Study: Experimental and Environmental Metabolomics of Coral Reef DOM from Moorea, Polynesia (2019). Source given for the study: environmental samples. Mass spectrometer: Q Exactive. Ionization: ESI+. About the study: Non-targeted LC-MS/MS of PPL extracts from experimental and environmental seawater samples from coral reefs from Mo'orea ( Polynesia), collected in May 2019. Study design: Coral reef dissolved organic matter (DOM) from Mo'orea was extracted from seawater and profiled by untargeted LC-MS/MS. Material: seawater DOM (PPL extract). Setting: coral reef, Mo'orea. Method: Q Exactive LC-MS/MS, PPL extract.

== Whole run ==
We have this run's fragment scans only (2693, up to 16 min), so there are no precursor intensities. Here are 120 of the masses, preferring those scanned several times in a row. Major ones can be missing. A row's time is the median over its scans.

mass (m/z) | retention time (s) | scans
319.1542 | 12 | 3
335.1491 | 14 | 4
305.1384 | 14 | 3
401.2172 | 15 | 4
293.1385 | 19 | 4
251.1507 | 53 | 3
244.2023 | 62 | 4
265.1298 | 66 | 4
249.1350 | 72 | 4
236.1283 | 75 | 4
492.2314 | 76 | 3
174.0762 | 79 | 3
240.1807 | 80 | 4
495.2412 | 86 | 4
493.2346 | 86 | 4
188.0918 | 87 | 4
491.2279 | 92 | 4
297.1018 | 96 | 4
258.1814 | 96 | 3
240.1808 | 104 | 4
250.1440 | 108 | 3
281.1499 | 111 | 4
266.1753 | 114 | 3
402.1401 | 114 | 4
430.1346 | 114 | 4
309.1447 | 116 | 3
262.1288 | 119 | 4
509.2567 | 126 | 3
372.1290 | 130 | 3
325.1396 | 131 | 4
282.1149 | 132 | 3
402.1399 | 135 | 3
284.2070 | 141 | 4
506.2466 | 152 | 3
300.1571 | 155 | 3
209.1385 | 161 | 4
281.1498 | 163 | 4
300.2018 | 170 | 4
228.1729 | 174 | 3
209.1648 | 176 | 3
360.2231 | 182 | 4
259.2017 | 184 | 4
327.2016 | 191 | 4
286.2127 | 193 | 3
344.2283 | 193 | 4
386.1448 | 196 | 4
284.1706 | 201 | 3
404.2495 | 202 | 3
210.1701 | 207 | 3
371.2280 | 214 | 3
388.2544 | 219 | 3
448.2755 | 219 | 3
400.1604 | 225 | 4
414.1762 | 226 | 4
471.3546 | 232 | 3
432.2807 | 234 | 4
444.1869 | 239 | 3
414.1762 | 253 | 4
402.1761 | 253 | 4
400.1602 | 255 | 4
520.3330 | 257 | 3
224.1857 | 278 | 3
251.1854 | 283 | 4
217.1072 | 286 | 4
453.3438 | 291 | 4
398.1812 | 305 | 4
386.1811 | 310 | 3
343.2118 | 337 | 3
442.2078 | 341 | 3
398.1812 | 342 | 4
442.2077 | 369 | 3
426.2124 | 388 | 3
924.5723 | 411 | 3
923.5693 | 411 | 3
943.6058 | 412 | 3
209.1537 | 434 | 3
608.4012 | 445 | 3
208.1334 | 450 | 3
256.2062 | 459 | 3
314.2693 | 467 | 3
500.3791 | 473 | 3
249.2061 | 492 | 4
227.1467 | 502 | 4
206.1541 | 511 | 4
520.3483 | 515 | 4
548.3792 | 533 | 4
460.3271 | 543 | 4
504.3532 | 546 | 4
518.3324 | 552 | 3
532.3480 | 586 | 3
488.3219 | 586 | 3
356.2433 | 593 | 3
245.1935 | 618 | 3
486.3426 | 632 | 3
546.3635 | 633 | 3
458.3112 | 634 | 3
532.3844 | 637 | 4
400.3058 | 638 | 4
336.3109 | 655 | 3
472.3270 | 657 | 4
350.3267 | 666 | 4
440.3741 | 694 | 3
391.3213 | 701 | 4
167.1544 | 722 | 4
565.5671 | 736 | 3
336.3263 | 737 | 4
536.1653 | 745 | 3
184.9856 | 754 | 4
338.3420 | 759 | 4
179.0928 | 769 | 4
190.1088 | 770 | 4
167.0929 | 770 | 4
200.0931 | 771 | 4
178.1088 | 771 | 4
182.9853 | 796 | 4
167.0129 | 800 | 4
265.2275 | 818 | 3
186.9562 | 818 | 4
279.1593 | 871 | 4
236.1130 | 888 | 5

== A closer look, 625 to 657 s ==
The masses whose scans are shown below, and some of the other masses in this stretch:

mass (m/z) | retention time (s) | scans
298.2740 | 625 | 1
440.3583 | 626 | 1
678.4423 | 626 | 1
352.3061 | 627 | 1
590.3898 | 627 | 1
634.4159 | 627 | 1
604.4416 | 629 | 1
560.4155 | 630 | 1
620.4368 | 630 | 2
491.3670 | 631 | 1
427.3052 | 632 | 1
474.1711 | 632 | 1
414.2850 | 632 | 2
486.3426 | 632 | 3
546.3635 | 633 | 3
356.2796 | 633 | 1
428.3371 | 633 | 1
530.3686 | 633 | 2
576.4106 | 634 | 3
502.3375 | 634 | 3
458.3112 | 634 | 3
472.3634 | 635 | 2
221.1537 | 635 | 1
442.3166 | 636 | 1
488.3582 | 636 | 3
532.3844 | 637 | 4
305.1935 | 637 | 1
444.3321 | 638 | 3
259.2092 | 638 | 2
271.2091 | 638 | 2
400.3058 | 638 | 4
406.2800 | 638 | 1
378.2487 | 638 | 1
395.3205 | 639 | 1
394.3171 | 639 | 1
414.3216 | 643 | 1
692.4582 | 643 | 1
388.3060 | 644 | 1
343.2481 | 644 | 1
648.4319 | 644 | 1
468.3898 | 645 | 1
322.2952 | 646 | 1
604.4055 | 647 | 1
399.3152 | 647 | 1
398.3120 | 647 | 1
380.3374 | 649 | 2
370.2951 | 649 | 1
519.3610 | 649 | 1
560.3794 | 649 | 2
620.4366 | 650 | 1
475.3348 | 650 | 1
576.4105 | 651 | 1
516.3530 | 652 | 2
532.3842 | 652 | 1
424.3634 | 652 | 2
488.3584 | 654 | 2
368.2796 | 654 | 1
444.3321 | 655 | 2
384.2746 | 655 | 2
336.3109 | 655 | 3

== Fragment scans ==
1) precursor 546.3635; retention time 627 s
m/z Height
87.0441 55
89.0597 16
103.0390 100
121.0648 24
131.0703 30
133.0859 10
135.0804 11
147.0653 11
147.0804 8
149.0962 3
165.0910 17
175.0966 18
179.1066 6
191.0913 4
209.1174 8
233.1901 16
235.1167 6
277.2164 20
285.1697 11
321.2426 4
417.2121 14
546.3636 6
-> Ion C28H52NO9+, likely [M+NH4]+ of C28H48O9; structure open. Estimated probability 1.00. Class: Benzene and substituted derivatives.
Candidates for C28H48O9 [M+NH4]+, with the chance of each: CC(C)(C)CC(C)(C)c1ccc(OCCOCCOCCOCCOCCOCCOCC(=O)O)cc1 (in silico) (22%); CCCCCCCCc1ccc(OCCOCCOCCOCCOCCOCCOCC(=O)O)cc1 (6%); none of these (72%)
Annotated peaks: 87.0441 = C4H7O2+; 89.0597 = C4H9O2+; 103.0390 = C4H7O3+; 121.0648 = C8H9O+; 131.0703 = C6H11O3+; 133.0859 = C6H13O3+; 135.0804 = C9H11O+; 147.0653 = C6H11O4+; 147.0804 = C10H11O+; 165.0910 = C10H13O2+; 175.0966 = C8H15O4+; 179.1066 = C11H15O2+; 191.0913 = C8H15O5+; 209.1174 = C12H17O3+; 233.1901 = C16H25O+; 277.2164 = C18H29O2+; 285.1697 = C15H25O5+; 417.2121 = C20H33O9+ loss of C8H19N; 546.3636 = C28H52NO9+ precursor

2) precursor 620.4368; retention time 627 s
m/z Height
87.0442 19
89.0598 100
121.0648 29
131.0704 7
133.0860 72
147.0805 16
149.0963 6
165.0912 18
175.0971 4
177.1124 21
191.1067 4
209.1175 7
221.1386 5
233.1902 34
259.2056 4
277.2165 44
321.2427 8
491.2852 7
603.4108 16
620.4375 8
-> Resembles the [M+NH4]+ spectrum of Nonoxynol-9 (CCCCCCCCCc1ccc(OCCOCCOCCOCCOCCOCCOCCOCCOCCO)cc1, m/z 634.4525); the precursor differs by -CH2. Likely C32H58O10, observed as [M+NH4]+. Most simply one CH2 fewer (demethylated form or lower homolog), position undetermined. Treat the relationship as a lead only.
Annotated peaks: 87.0442 = C4H7O2+; 89.0598 = C4H9O2+; 121.0648 = C8H9O+; 131.0704 = C6H11O3+; 133.0860 = C6H13O3+; 147.0805 = C10H11O+; 149.0963 = C10H13O+; 165.0912 = C10H13O2+; 175.0971 = C8H15O4+; 177.1124 = C8H17O4+; 191.1067 = C12H15O2+; 209.1175 = C12H17O3+; 221.1386 = C10H21O5+; 233.1902 = C16H25O+; 259.2056 = C18H27O+; 277.2165 = C18H29O2+; 321.2427 = C20H33O3+; 491.2852 = C24H43O10+ loss of C8H19N; 603.4108 = C32H59O10+ loss of NH3; 620.4375 = C32H62NO10+ precursor

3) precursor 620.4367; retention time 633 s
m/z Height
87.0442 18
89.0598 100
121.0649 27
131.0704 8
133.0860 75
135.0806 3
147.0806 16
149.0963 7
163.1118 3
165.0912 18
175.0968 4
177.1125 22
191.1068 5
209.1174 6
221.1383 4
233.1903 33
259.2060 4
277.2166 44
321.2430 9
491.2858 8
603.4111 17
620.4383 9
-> Level 3: related to the [M+NH4]+ ion of Nonoxynol-9, CCCCCCCCCc1ccc(OCCOCCOCCOCCOCCOCCOCCOCCOCCO)cc1, with -CH2 (-14.0157 Da). That gives C32H58O10 ([M+NH4]+). Suggests one CH2 fewer (demethylated form or lower homolog). Treat the relationship as a lead only.
Annotated peaks: 87.0442 = C4H7O2+; 89.0598 = C4H9O2+; 121.0649 = C8H9O+; 131.0704 = C6H11O3+; 133.0860 = C6H13O3+; 135.0806 = C9H11O+; 147.0806 = C10H11O+; 149.0963 = C10H13O+; 163.1118 = C11H15O+; 165.0912 = C10H13O2+; 175.0968 = C8H15O4+; 177.1125 = C8H17O4+; 191.1068 = C12H15O2+; 209.1174 = C12H17O3+; 221.1383 = C10H21O5+; 233.1903 = C16H25O+; 259.2060 = C18H27O+; 277.2166 = C18H29O2+; 321.2430 = C20H33O3+; 491.2858 = C24H43O10+ loss of C8H19N; 603.4111 = C32H59O10+ loss of NH3; 620.4383 = C32H62NO10+ precursor

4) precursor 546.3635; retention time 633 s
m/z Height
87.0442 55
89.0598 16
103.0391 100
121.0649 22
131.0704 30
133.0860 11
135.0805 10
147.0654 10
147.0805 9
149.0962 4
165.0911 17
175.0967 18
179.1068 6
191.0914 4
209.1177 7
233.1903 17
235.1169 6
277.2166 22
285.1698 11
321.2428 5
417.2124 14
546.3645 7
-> Ion C28H52NO9+, likely [M+NH4]+ of C28H48O9; structure open. Estimated probability 1.00. Class: Benzene and substituted derivatives.
Candidates for C28H48O9 [M+NH4]+, with the chance of each: CC(C)(C)CC(C)(C)c1ccc(OCCOCCOCCOCCOCCOCCOCC(=O)O)cc1 (in silico) (22%); CCCCCCCCc1ccc(OCCOCCOCCOCCOCCOCCOCC(=O)O)cc1 (6%); none of these (72%)
Annotated peaks: 87.0442 = C4H7O2+; 89.0598 = C4H9O2+; 103.0391 = C4H7O3+; 121.0649 = C8H9O+; 131.0704 = C6H11O3+; 133.0860 = C6H13O3+; 135.0805 = C9H11O+; 147.0654 = C6H11O4+; 147.0805 = C10H11O+; 165.0911 = C10H13O2+; 175.0967 = C8H15O4+; 179.1068 = C11H15O2+; 191.0914 = C8H15O5+; 209.1177 = C12H17O3+; 233.1903 = C16H25O+; 235.1169 = C10H19O6+; 277.2166 = C18H29O2+; 285.1698 = C15H25O5+; 321.2428 = C20H33O3+; 417.2124 = C20H33O9+ loss of C8H19N; 546.3645 = C28H52NO9+ precursor

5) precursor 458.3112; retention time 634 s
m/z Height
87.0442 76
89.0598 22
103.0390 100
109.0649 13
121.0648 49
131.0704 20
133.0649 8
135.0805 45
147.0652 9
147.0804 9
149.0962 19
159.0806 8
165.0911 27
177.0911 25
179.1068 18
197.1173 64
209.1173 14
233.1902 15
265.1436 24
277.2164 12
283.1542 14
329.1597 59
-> Ion C24H44NO7+, likely [M+NH4]+ of C24H40O7; structure open. Estimated probability 0.83.
Candidates for C24H40O7 [M+NH4]+, with the chance of each: CC(C)(C)CC(C)(C)c1ccc(OCCOCCOCCOCCOCC(=O)O)cc1 (in silico) (12%); CCCCCC(C)(C)c1ccc(OCCOCCOCCOCCOCC(=O)O)cc1 (10%); none of these (78%)
Annotated peaks: 87.0442 = C4H7O2+; 103.0390 = C4H7O3+; 109.0649 = C7H9O+; 121.0648 = C8H9O+; 131.0704 = C6H11O3+; 133.0649 = C9H9O+; 135.0805 = C9H11O+; 147.0652 = C6H11O4+; 147.0804 = C10H11O+; 149.0962 = C10H13O+; 159.0806 = C11H11O+; 165.0911 = C10H13O2+; 177.0911 = C11H13O2+; 179.1068 = C11H15O2+; 197.1173 = C11H17O3+; 209.1173 = C12H17O3+; 233.1902 = C16H25O+; 277.2164 = C18H29O2+ loss of C6H15NO5; 283.1542 = C15H23O5+ loss of C9H21NO2; 329.1597 = C16H25O7+ loss of C8H19N

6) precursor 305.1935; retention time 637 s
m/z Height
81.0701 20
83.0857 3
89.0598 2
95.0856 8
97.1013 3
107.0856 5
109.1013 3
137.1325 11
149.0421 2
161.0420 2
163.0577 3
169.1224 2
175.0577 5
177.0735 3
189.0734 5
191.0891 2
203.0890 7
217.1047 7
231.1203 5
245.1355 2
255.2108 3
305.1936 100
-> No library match. Tentative formulas, best first: C19H29OS+ 0.86. Under C19H29OS+: fragments: 255.2108 C19H27+, 245.1355 C16H21S+, 231.1203 C15H19S+, 217.1047 C14H17S+, 203.0890 C13H15S+, 191.0891 C12H15S+, 189.0734 C12H13S+, 177.0735 C11H13S+, 175.0577 C11H11S+, 163.0577 C10H11S+, 161.0420 C10H9S+, 149.0421 C9H9S+, 137.1325 C10H17+, 109.1013 C8H13+, 107.0856 C8H11+, 97.1013 C7H13+, 95.0856 C7H11+, 83.0857 C6H11+, 81.0701 C6H9+.

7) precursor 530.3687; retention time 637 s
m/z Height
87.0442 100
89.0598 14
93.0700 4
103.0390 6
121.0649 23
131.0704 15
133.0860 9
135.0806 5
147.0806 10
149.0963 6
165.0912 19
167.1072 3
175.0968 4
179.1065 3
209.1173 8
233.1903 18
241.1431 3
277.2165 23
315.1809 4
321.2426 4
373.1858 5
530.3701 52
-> Ion C28H52NO8+, likely [M+NH4]+ of C28H48O8; structure open. Estimated probability 0.94.
Annotated peaks: 87.0442 = C4H7O2+; 103.0390 = C4H7O3+; 121.0649 = C8H9O+; 131.0704 = C6H11O3+; 135.0806 = C9H11O+; 147.0806 = C10H11O+; 149.0963 = C10H13O+; 165.0912 = C10H13O2+; 209.1173 = C12H17O3+; 233.1903 = C16H25O+; 277.2165 = C18H29O2+; 315.1809 = C16H27O6+; 321.2426 = C20H33O3+; 373.1858 = C18H29O8+ loss of C10H23N; 530.3701 = C28H52NO8+ precursor

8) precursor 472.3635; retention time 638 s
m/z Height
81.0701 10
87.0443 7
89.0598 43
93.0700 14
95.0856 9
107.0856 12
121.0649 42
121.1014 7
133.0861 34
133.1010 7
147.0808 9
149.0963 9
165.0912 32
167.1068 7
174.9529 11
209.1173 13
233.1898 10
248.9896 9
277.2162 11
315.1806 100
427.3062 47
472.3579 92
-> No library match. Tentative formulas, best first: C26H50NO6+ 0.80. Under C26H50NO6+: assigned product ions: 427.3062 C24H43O6+, 315.1806 C16H27O6+, 233.1898 C16H25O+, 209.1173 C12H17O3+, 167.1068 C10H15O2+, 165.0912 C10H13O2+, 149.0963 C10H13O+, 147.0808 C10H11O+, 133.1010 C10H13+, 121.1014 C9H13+, 121.0649 C8H9O+, 107.0856 C8H11+, 95.0856 C7H11+, 93.0700 C7H9+, 87.0443 C4H7O2+, 81.0701 C6H9+. Losses from the precursor: C2H7N to 427.3062.

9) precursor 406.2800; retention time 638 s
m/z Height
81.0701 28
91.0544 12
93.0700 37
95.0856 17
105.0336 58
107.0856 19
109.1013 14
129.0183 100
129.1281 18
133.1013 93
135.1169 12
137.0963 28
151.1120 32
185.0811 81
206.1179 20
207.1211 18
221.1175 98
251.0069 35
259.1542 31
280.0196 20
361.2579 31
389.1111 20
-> Composition C20H40NO7+; not identified further. Estimated probability 0.95. Class: Carboxylic acids and derivatives. This scan alone may not settle the call.
Annotated peaks: 81.0701 = C6H9+; 91.0544 = C7H7+; 93.0700 = C7H9+; 95.0856 = C7H11+; 105.0336 = C7H5O+; 107.0856 = C8H11+; 109.1013 = C8H13+; 129.0183 = C5H5O4+; 129.1281 = C8H17O+; 133.1013 = C10H13+; 135.1169 = C10H15+; 137.0963 = C9H13O+; 151.1120 = C10H15O+; 185.0811 = C9H13O4+; 206.1179 = C12H16NO2+; 221.1175 = C13H17O3+; 259.1542 = C13H23O5+ loss of C7H17NO2; 361.2579 = C19H37O6+ loss of CH3NO

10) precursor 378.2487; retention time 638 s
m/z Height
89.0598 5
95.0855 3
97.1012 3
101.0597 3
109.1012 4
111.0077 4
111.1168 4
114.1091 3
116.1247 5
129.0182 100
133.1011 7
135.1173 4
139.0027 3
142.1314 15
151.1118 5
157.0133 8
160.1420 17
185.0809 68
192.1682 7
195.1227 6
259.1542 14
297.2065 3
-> Tentatively Tributyl citrate, CCCCOC(=O)CC(O)(CC(=O)OCCCC)C(=O)OCCCC (C18H32O7, [M+NH4]+). Estimated probability 0.57. Class: Carboxylic acids and derivatives.
Candidates for C18H32O7 [M+NH4]+, with the chance of each: Tributyl citrate, CCCCOC(=O)CC(O)(CC(=O)OCCCC)C(=O)OCCCC (57%); tris(2-methylpropyl) 2-hydroxypropane-1,2,3-tricarboxylate, CC(C)COC(=O)CC(O)(CC(=O)OCC(C)C)C(=O)OCC(C)C (10%); CCCCOC(=O)CC(O)(CC(=O)OCC(C)C)C(=O)OCC(C)C (4%); none of these (29%)
Annotated peaks: 89.0598 = C4H9O2+; 111.0077 = C5H3O3+; 111.1168 = C8H15+; 129.0182 = C5H5O4+; 133.1011 = C10H13+; 151.1118 = C10H15O+; 157.0133 = C6H5O5+; 185.0809 = C9H13O4+; 195.1227 = C8H19O5+ loss of C10H17NO2; 259.1542 = C13H23O5+ loss of C5H13NO2

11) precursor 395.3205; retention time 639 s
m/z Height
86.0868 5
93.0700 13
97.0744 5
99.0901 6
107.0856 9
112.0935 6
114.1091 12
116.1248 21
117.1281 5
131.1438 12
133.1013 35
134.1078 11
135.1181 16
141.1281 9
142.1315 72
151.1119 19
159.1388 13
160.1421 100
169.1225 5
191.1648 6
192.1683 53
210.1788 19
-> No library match. Formula: undetermined. By mass alone: 169.1225 C10H17O2+, 151.1119 C10H15O+, 141.1281 C9H17O+, 133.1013 C10H13+, 131.1438 C8H19O+, 107.0856 C8H11+, 93.0700 C7H9+.

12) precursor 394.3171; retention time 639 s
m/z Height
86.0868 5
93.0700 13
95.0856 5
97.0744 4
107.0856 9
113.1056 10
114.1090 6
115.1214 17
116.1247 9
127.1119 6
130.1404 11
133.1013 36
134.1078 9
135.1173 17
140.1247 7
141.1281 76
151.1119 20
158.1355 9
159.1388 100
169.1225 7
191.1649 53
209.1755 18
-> Ion formula probably C20H44NO6+. This scan alone may not settle the call. Estimated probability 0.53.
Candidates for C20H40O6 [M+NH4]+, with the chance of each: 2-[2-[2-(2-hydroxyethoxy)ethoxy]ethoxy]ethyl dodecanoate, CCCCCCCCCCCC(=O)OCCOCCOCCOCCO (12%); none of these (88%)
Annotated peaks: 93.0700 = C7H9+; 95.0856 = C7H11+; 107.0856 = C8H11+; 127.1119 = C8H15O+; 133.1013 = C10H13+; 135.1173 = C10H15+; 141.1281 = C9H17O+; 151.1119 = C10H15O+; 159.1388 = C9H19O2+; 169.1225 = C10H17O2+; 191.1649 = C10H23O3+

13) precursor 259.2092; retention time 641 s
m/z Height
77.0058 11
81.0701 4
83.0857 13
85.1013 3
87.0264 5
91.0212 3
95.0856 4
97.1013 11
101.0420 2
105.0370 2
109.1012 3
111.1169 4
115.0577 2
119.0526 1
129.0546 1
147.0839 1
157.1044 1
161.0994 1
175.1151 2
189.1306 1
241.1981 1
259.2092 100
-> Ion C15H31OS+, likely [M+H]+ of C15H30OS; structure open. Estimated probability 0.92.
Annotated peaks: 77.0058 = C2H5OS+ loss of C13H26; 81.0701 = C6H9+; 83.0857 = C6H11+ loss of C9H20OS; 85.1013 = C6H13+ loss of C9H18OS; 87.0264 = C4H7S+ loss of C11H24O; 91.0212 = C3H7OS+ loss of C12H24; 95.0856 = C7H11+; 97.1013 = C7H13+ loss of C8H18OS; 101.0420 = C5H9S+ loss of C10H22O; 105.0370 = C4H9OS+ loss of C11H22; 109.1012 = C8H13+; 111.1169 = C8H15+ loss of C7H16OS; 115.0577 = C6H11S+ loss of C9H20O; 119.0526 = C5H11OS+ loss of C10H20; 147.0839 = C7H15OS+ loss of C8H16; 157.1044 = C9H17S+ loss of C6H14O; 161.0994 = C8H17OS+ loss of C7H14; 175.1151 = C9H19OS+ loss of C6H12; 189.1306 = C10H21OS+ loss of C5H10; 241.1981 = C15H29S+ loss of H2O; 259.2092 = C15H31OS+ precursor

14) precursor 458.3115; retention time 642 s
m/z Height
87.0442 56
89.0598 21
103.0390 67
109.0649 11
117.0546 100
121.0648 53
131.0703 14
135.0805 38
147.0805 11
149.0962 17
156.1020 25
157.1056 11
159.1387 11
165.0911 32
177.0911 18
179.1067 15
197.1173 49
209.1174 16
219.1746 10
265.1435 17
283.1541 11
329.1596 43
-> Composition C24H44NO7+; not identified further. Estimated probability 0.91.
Annotated peaks: 87.0442 = C4H7O2+; 103.0390 = C4H7O3+; 109.0649 = C7H9O+; 117.0546 = C5H9O3+; 121.0648 = C8H9O+; 131.0703 = C6H11O3+; 135.0805 = C9H11O+; 147.0805 = C10H11O+; 149.0962 = C10H13O+; 156.1020 = C8H14NO2+; 159.1387 = C9H19O2+; 165.0911 = C10H13O2+; 177.0911 = C11H13O2+; 179.1067 = C11H15O2+; 197.1173 = C11H17O3+; 209.1174 = C12H17O3+; 219.1746 = C15H23O+; 283.1541 = C15H23O5+ loss of C9H21NO2; 329.1596 = C16H25O7+ loss of C8H19N

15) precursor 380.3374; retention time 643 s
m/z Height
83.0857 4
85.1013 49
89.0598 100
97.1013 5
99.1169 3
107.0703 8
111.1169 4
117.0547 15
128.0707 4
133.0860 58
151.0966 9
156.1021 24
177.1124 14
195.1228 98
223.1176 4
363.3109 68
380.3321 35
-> Composition C20H46NO5+; not identified further. Estimated probability 1.00. Class: Organooxygen compounds.
Annotated peaks: 83.0857 = C6H11+; 85.1013 = C6H13+; 97.1013 = C7H13+; 107.0703 = C4H11O3+; 111.1169 = C8H15+; 117.0547 = C5H9O3+; 151.0966 = C6H15O4+; 156.1021 = C8H14NO2+; 195.1228 = C8H19O5+ loss of C12H27N; 363.3109 = C20H43O5+ loss of NH3

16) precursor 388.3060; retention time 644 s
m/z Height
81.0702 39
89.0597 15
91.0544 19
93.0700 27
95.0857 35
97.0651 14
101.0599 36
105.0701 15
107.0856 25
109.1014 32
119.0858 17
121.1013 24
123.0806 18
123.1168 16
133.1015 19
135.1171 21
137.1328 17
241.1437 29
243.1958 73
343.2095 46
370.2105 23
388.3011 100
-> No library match. Formula: undetermined. By mass alone: 137.1328 C10H17+, 135.1171 C10H15+, 133.1015 C10H13+, 123.1168 C9H15+, 123.0806 C8H11O+, 121.1013 C9H13+, 119.0858 C9H11+, 109.1014 C8H13+, 107.0856 C8H11+, 105.0701 C8H9+, 101.0599 C5H9O2+, 97.0651 C6H9O+, 95.0857 C7H11+, 93.0700 C7H9+, 91.0544 C7H7+, 89.0597 C4H9O2+, 81.0702 C6H9+. Often a marker: 91.0544 (benzyl or tropylium), 89.0597 (polyethylene glycol unit); isomers are possible.

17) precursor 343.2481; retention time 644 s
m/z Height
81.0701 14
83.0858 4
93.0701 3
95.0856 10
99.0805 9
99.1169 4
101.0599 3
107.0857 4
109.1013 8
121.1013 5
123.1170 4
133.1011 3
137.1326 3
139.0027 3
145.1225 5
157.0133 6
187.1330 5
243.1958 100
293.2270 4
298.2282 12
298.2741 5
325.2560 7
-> Ion formula probably C19H35O5+. Estimated probability 0.83.
Annotated peaks: 81.0701 = C6H9+; 95.0856 = C7H11+; 99.0805 = C6H11O+; 99.1169 = C7H15+; 107.0857 = C8H11+; 109.1013 = C8H13+; 121.1013 = C9H13+; 123.1170 = C9H15+; 145.1225 = C8H17O2+ loss of C11H18O3; 187.1330 = C10H19O3+ loss of C9H16O2; 243.1958 = C14H27O3+ loss of C5H8O2

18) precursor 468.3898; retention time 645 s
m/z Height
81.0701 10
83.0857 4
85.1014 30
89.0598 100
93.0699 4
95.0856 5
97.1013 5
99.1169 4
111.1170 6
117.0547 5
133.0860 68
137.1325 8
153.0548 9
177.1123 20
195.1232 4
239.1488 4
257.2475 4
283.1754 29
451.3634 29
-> Ion C24H54NO7+, likely [M+NH4]+ of C24H50O7; structure open. Estimated probability 0.80. Class: Organooxygen compounds.
Candidates for C24H50O7 [M+NH4]+, with the chance of each: Hexaethylene glycol monododecyl ether, CCCCCCCCCCCCOCCOCCOCCOCCOCCOCCO (38%); CCCCCCCCCCC(C)OCCOCCOCCOCCOCCOCCO (in silico) (5%); none of these (57%)
Annotated peaks: 81.0701 = C6H9+; 85.1014 = C6H13+; 93.0699 = C7H9+; 95.0856 = C7H11+; 97.1013 = C7H13+; 99.1169 = C7H15+; 111.1170 = C8H15+; 117.0547 = C5H9O3+; 137.1325 = C10H17+; 153.0548 = C8H9O3+; 283.1754 = C12H27O7+ loss of C12H27N; 451.3634 = C24H51O7+ loss of NH3

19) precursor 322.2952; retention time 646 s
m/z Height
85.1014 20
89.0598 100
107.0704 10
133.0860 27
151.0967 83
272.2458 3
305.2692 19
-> Tentatively 2-[2-(2-undecoxyethoxy)ethoxy]ethanol, CCCCCCCCCCCOCCOCCOCCO or a related isomer (C17H36O4, [M+NH4]+). Estimated probability 0.69. Class: Organooxygen compounds.
Annotated peaks: 85.1014 = C6H13+; 107.0704 = C4H11O3+; 151.0967 = C6H15O4+ loss of C11H25N; 305.2692 = C17H37O4+ loss of NH3

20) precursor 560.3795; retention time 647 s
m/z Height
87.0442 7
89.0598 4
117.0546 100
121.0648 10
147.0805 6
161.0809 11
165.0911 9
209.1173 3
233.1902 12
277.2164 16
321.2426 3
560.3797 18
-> Ion C29H54NO9+, likely [M+NH4]+ of C29H50O9; structure open. Estimated probability 0.99. Class: Benzene and substituted derivatives.
Candidates for C29H50O9 [M+NH4]+, with the chance of each: COC(=O)COCCOCCOCCOCCOCCOCCOc1ccc(C(C)(C)CC(C)(C)C)cc1 (in silico) (22%); CCCCCCCCc1ccc(OCCOCCOCCOCCOCCOCCOCC(=O)OC)cc1 (4%); none of these (74%)
Annotated peaks: 87.0442 = C4H7O2+; 117.0546 = C5H9O3+; 121.0648 = C8H9O+; 147.0805 = C10H11O+; 161.0809 = C7H13O4+; 165.0911 = C10H13O2+; 233.1902 = C16H25O+; 277.2164 = C18H29O2+; 560.3797 = C29H54NO9+ precursor

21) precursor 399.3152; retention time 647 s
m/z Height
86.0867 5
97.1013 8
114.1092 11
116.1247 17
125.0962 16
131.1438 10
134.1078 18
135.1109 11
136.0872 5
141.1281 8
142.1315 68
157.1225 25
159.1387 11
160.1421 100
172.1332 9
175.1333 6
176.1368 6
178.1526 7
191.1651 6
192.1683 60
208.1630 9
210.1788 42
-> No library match. Formula: undetermined. By mass alone: 172.1332 C9H18NO2+, 159.1387 C9H19O2+, 157.1225 C9H17O2+, 141.1281 C9H17O+, 136.0872 C7H10N3+, 131.1438 C8H19O+, 125.0962 C8H13O+, 97.1013 C7H13+.

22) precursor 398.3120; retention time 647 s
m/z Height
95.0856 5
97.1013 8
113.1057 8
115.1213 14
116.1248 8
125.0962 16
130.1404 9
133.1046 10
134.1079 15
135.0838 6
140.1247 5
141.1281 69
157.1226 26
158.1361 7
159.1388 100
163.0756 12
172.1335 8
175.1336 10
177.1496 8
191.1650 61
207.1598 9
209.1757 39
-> Ion formula probably C19H44NO7+. This ion alone may not settle the call. Estimated probability 0.51.
Annotated peaks: 95.0856 = C7H11+; 97.1013 = C7H13+; 125.0962 = C8H13O+; 141.1281 = C9H17O+; 157.1226 = C9H17O2+; 159.1388 = C9H19O2+; 163.0756 = C10H11O2+; 172.1335 = C9H18NO2+; 175.1336 = C9H19O3+; 177.1496 = C9H21O3+; 191.1650 = C10H23O3+; 207.1598 = C10H23O4+ loss of C9H21NO3

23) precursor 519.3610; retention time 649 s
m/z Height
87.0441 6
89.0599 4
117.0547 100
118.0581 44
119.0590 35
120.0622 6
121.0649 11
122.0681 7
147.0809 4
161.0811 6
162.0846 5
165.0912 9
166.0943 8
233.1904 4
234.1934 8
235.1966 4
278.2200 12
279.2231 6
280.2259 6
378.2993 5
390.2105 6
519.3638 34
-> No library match. Formula: undetermined. By mass alone: 161.0811 C7H13O4+, 121.0649 C8H9O+, 117.0547 C5H9O3+, 87.0441 C4H7O2+.

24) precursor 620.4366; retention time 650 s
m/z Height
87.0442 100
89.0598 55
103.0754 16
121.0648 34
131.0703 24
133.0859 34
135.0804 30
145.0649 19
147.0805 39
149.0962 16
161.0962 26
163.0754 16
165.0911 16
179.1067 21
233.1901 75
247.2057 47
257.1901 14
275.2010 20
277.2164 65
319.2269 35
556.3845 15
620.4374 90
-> Tentatively CCCCCCCCc1ccc(OCCOCCOCCOCCOCCOCCOCCOCCOCCO)cc1 or a related isomer (C32H58O10, [M+NH4]+). Estimated probability 0.51.
Candidates for C32H58O10 [M+NH4]+, with the chance of each: CCCCCCCCc1ccc(OCCOCCOCCOCCOCCOCCOCCOCCOCCO)cc1 (14%); CCCCCCCCc1ccccc1OCCOCCOCCOCCOCCOCCOCCOCCOCCO (4%); Igepal CA, CC(C)(C)CC(C)(C)c1ccc(OCCOCCOCCOCCOCCOCCOCCOCCOCCO)cc1 (4%); none of these (78%)
Annotated peaks: 87.0442 = C4H7O2+; 89.0598 = C4H9O2+; 103.0754 = C5H11O2+; 121.0648 = C8H9O+; 131.0703 = C6H11O3+; 133.0859 = C6H13O3+; 135.0804 = C9H11O+; 145.0649 = C10H9O+; 147.0805 = C10H11O+; 149.0962 = C10H13O+; 161.0962 = C11H13O+; 163.0754 = C10H11O2+; 165.0911 = C10H13O2+; 179.1067 = C11H15O2+; 233.1901 = C16H25O+; 247.2057 = C17H27O+; 257.1901 = C18H25O+; 275.2010 = C18H27O2+; 277.2164 = C18H29O2+; 319.2269 = C20H31O3+; 556.3845 = C30H54NO8+; 620.4374 = C32H62NO10+ precursor

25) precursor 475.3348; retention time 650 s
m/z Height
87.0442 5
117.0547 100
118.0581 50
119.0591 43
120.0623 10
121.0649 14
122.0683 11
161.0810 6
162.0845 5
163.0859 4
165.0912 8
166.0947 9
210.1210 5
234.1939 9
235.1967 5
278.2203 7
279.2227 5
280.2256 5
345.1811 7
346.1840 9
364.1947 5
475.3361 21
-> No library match. Formula: undetermined. By mass alone: 161.0810 C7H13O4+, 121.0649 C8H9O+, 117.0547 C5H9O3+.

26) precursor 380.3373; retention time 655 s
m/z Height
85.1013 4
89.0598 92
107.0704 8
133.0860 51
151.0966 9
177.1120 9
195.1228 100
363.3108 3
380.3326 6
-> Tentatively 3,6,9,12-Tetraoxatetracosan-1-ol, CCCCCCCCCCCCOCCOCCOCCOCCO or a related isomer (C20H42O5, [M+NH4]+). Estimated probability 0.69. Class: Organooxygen compounds.
Annotated peaks: 107.0704 = C4H11O3+; 151.0966 = C6H15O4+; 195.1228 = C8H19O5+ loss of C12H27N

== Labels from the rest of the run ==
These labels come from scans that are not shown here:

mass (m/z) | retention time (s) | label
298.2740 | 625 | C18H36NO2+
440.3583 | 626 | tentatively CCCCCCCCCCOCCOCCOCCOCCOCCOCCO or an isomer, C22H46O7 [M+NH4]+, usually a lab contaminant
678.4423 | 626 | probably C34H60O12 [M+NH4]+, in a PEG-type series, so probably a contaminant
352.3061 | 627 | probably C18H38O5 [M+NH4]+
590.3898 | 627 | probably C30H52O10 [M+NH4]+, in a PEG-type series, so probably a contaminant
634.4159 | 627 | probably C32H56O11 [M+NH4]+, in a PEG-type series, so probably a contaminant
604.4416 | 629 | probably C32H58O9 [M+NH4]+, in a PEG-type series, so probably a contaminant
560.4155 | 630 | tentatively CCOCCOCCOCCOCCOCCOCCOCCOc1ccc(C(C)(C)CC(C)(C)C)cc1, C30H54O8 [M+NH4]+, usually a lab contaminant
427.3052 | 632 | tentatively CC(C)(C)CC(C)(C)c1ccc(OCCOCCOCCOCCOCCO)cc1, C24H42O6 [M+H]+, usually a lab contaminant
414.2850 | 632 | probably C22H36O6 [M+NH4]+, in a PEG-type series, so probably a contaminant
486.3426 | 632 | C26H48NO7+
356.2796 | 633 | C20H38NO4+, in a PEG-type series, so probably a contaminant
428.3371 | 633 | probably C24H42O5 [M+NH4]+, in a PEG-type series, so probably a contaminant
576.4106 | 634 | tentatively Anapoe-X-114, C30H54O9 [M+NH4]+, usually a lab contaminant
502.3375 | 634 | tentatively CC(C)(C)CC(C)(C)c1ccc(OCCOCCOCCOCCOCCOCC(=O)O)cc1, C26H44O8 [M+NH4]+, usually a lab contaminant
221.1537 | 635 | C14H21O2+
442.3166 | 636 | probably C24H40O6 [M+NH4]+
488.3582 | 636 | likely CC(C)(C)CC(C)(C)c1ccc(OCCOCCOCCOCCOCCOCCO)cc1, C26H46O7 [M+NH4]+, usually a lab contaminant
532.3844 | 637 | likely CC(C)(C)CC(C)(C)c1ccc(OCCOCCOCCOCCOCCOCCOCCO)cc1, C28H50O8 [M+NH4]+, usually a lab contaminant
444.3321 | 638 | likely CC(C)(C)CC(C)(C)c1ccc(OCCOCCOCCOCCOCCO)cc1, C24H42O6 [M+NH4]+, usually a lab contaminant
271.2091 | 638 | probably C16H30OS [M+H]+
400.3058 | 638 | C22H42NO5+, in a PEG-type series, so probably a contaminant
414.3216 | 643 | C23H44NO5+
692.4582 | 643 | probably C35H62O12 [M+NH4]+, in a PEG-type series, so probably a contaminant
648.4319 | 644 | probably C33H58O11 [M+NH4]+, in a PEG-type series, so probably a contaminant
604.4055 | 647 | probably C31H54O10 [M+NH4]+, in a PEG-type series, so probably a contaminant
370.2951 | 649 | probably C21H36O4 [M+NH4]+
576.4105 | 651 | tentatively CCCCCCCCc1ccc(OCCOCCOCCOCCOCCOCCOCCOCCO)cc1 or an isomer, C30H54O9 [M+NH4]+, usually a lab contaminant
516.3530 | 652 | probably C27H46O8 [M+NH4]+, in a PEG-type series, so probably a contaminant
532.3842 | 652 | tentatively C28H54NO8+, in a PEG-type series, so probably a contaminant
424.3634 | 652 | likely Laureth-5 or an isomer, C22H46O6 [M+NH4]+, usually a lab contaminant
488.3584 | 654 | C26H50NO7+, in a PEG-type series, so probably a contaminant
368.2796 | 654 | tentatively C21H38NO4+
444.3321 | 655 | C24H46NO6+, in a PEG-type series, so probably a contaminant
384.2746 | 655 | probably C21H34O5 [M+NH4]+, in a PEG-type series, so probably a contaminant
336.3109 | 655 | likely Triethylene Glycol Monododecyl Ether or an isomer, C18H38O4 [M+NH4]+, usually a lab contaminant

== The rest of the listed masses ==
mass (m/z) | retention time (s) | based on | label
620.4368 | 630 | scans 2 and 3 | probably C32H58O10 [M+NH4]+, in a PEG-type series, so probably a contaminant
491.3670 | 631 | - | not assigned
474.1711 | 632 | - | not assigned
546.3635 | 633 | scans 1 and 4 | probably C28H48O9 [M+NH4]+, in a PEG-type series, so probably a contaminant
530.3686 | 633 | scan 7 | probably C28H48O8 [M+NH4]+
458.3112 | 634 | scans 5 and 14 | probably C24H40O7 [M+NH4]+, in a PEG-type series, so probably a contaminant
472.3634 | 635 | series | likely an ethoxylated polymer, in a series with steps of C2H4O
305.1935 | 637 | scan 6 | not assigned
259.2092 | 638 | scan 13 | probably C15H30OS [M+H]+
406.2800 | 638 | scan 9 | probably C20H40NO7+
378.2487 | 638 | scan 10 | tentatively Tributyl citrate, C18H32O7 [M+NH4]+, usually a lab contaminant
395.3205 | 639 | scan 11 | not assigned
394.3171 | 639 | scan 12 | tentatively C20H44NO6+
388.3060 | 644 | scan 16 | not assigned
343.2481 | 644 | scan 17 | tentatively C19H35O5+
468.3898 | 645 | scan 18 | probably C24H50O7 [M+NH4]+
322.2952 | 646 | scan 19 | tentatively 2-[2-(2-undecoxyethoxy)ethoxy]ethanol or an isomer, C17H36O4 [M+NH4]+, usually a lab contaminant
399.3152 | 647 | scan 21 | not assigned
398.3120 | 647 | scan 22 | tentatively C19H44NO7+
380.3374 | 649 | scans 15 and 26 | tentatively 3,6,9,12-Tetraoxatetracosan-1-ol or an isomer, C20H42O5 [M+NH4]+, usually a lab contaminant
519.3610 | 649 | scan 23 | not assigned
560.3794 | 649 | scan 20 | probably C29H50O9 [M+NH4]+, in a PEG-type series, so probably a contaminant
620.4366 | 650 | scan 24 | tentatively CCCCCCCCc1ccc(OCCOCCOCCOCCOCCOCCOCCOCCOCCO)cc1 or an isomer, C32H58O10 [M+NH4]+, usually a lab contaminant
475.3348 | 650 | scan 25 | not assigned